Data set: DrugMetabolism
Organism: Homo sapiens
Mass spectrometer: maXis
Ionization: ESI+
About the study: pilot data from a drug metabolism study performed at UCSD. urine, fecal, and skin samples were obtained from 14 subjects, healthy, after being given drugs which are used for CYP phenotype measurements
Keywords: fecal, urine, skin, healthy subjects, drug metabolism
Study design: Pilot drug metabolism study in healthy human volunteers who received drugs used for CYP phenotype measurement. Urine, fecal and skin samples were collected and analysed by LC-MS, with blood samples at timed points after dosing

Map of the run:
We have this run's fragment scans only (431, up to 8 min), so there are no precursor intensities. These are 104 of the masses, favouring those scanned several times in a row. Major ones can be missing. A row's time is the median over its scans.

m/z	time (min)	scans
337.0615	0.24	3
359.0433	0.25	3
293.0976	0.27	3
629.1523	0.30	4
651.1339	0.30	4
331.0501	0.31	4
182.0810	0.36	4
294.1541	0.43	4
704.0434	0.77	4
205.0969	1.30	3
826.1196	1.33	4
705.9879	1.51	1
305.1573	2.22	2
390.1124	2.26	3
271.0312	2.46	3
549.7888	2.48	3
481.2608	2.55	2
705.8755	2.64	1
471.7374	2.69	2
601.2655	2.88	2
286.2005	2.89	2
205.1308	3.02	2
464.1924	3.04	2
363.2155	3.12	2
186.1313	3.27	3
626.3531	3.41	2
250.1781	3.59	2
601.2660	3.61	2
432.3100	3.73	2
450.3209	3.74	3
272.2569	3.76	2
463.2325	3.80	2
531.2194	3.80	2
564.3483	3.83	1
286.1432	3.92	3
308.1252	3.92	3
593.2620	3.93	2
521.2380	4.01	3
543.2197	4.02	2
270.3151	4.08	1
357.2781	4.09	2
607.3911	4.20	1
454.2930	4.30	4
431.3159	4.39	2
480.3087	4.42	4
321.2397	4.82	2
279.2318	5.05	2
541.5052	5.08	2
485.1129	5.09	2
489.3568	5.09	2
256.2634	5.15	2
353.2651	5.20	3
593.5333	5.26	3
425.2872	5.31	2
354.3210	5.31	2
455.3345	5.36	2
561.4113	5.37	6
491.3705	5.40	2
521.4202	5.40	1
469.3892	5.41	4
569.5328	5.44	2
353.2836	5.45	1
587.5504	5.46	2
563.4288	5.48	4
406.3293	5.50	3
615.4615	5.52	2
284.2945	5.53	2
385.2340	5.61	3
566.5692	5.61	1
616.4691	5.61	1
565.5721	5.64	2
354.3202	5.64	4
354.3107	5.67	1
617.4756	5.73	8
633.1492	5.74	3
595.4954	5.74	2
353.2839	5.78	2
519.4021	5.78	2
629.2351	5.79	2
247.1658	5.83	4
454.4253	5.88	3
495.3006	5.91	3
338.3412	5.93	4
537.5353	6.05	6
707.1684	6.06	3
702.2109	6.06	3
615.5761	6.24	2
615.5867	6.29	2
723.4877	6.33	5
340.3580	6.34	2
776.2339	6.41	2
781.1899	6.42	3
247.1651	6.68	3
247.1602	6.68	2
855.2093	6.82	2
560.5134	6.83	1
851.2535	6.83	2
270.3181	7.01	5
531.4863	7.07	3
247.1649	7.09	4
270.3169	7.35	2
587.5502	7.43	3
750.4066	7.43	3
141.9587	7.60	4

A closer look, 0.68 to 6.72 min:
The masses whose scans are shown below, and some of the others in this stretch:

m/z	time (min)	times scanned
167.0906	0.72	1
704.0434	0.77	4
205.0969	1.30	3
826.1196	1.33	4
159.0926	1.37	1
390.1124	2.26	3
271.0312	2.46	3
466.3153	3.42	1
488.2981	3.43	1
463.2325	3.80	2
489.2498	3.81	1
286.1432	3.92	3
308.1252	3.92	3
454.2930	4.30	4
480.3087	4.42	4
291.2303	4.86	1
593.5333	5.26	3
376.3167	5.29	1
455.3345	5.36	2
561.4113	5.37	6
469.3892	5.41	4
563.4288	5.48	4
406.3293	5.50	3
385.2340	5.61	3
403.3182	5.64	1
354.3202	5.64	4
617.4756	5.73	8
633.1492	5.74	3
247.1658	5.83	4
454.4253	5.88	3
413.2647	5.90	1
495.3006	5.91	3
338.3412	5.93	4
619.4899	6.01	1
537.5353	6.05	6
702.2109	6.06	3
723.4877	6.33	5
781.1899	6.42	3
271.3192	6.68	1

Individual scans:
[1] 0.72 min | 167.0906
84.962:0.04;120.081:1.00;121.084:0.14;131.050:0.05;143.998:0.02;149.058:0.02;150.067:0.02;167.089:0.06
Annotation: [M+H]+ of C9H11NO2; best candidate, uncertain: Phenylalanine, NC(Cc1ccccc1)C(=O)O. What was isolated is the M+1 isotope of that ion. (p = 0.55)

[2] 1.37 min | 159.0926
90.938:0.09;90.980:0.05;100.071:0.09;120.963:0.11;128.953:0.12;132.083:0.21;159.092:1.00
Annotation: Ion formula C10H11N2+; adduct and structure open. A better scan would help confirm this.

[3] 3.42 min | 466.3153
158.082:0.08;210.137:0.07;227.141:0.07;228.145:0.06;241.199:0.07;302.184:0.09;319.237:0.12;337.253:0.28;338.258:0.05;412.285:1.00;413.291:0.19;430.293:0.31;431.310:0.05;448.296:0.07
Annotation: [M+H]+ of C26H43NO6, probably glycocholic acid, CC(CCC(=O)NCC(=O)O)C1CCC2C3C(O)CC4CC(O)CCC4(C)C3CC(O)C12C. (p = 0.73). Class: Steroids and steroid derivatives.
Peak formulas, by exact mass:
- 430.293 C26H40NO4+ (2 H2O lost)
- 412.285 C26H38NO3+ (3 H2O lost)
- 337.253 C24H33O+
- 227.141 C16H19O+
- 158.082 C7H12NO3+ (*C(C)CCC(=O)NCC(=O)O)
Structure candidates for C26H43NO6 [M+H]+, most likely first:
- glycocholic acid, CC(CCC(=O)NCC(=O)O)C1CCC2C3C(O)CC4CC(O)CCC4(C)C3CC(O)C12C, p=73%
- CC(CCC(=O)NCC(=O)O)C1CCC2C3(O)CCC4CC(O)CCC4(C)C3CC(O)C12C, p=5%
- none of these, p=22%

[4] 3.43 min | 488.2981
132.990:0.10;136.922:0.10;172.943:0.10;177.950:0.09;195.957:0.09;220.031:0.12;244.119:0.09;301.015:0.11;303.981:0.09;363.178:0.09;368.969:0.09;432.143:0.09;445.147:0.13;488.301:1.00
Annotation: Elutes with scan 3, and the two masses fit one molecule, C26H43NO6, as [M+H]+ there and [M+Na]+ here. That would make the ion C26H43NNaO6+.

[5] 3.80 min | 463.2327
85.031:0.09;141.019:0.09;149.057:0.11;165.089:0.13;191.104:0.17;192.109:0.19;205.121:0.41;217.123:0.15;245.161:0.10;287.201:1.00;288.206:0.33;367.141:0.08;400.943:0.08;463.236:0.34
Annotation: Best ion formula, uncertain: C25H35O8+. (p = 0.56).
Peak formulas, by exact mass:
- 463.236 precursor
- 367.141 C18H23O8+ (C7H12 lost)
- 287.201 C19H27O2+
- 217.123 C14H17O2+
- 205.121 C13H17O2+
- 191.104 C12H15O2+
- 165.089 C10H13O2+
- 141.019 C6H5O4+

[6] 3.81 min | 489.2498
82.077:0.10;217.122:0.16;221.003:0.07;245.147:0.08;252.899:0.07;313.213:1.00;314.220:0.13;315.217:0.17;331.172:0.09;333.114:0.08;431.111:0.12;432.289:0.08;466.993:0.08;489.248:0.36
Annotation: Best ion formula, uncertain: C27H37O8+. A better scan would help confirm this. (p = 0.76).
Peak formulas, by exact mass:
- 489.248 precursor
- 331.172 C16H27O7+
- 313.213 C21H29O2+
- 217.122 C14H17O2+

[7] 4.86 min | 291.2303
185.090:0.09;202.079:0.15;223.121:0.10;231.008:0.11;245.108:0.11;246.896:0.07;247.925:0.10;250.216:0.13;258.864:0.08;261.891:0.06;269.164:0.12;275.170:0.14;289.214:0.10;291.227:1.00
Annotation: Best ion formula, uncertain: C17H32NaO2+. This ion alone may not settle the call.

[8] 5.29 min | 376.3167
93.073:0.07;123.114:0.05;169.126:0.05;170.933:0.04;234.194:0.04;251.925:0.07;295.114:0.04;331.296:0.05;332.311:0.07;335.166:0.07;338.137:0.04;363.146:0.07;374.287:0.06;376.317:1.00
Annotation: Best ion formula, uncertain: C24H42NO2+. A better scan would help confirm this.

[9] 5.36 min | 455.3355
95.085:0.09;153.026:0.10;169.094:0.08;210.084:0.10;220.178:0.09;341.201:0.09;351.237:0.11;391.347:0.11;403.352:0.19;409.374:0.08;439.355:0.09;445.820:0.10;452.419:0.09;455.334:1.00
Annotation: Ion formula C24H48NaO6+; adduct and structure open. This ion alone may not settle the call.

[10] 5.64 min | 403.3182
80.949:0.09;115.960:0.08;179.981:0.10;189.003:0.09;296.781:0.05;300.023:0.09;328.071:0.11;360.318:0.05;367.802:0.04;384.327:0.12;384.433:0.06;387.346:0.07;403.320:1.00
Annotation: Best ion formula, uncertain: C24H44NaO3+. This ion alone may not settle the call.

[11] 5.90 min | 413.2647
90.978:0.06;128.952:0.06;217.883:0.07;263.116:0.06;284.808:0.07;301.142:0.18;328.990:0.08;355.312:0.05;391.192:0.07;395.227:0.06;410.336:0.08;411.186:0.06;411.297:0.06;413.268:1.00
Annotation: Best ion formula, uncertain: C24H38NaO4+. A better scan would help confirm this.

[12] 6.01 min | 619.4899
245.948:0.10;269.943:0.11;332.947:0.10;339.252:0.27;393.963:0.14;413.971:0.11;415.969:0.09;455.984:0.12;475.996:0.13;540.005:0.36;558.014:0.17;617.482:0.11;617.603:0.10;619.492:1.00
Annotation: Best ion formula, uncertain: C38H67O6+. A better scan would help confirm this.

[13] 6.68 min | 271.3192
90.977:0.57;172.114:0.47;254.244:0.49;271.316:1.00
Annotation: Best ion formula, uncertain: C18H40N+. What was isolated is the M+1 isotope of that ion.

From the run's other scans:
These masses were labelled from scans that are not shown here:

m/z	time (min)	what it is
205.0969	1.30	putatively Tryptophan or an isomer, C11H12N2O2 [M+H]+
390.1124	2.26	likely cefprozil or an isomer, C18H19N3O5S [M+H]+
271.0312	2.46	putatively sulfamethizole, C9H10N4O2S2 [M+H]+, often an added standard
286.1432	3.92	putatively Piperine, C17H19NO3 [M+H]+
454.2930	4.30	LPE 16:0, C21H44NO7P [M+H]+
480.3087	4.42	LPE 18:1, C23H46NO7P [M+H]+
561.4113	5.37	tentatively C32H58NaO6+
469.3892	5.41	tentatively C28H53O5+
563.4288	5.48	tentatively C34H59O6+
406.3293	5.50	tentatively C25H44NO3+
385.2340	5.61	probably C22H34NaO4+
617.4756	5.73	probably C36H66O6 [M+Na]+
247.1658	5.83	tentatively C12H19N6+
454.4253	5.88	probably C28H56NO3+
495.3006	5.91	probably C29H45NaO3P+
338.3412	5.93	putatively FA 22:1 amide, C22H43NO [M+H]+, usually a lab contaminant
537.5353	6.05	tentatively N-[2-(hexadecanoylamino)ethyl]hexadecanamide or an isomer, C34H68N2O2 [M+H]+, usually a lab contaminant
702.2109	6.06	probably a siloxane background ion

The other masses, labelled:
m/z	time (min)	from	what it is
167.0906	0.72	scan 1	perhaps an isotope peak of C9H12NO2+
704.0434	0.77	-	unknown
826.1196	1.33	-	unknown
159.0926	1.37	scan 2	probably C10H11N2+
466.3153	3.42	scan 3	likely glycocholic acid, C26H43NO6 [M+H]+
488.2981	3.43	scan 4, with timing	probably [M+Na]+ of the molecule that gives 466.3153 (likely glycocholic acid)
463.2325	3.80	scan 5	tentatively C25H35O8+
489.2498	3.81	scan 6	tentatively C27H37O8+
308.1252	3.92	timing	probably [M+Na]+ of the molecule that gives 286.1432 (putatively Piperine)
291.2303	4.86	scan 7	tentatively C17H32NaO2+
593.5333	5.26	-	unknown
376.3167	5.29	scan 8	tentatively C24H42NO2+
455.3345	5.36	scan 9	probably C24H48NaO6+
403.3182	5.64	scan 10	tentatively C24H44NaO3+
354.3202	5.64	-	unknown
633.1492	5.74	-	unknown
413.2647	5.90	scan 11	tentatively C24H38NaO4+
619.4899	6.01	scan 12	tentatively C38H67O6+
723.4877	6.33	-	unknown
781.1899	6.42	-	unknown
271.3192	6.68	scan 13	perhaps an isotope peak of C18H40N+

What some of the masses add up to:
- At 3.42 min, 2 masses probably come from one molecule, likely glycocholic acid (C26H43NO6): 466.3153 [M+H]+ and 488.2981 [M+Na]+.
- At 3.92 min, 2 masses probably come from one molecule, putatively Piperine (C17H19NO3): 286.1432 [M+H]+ and 308.1252 [M+Na]+.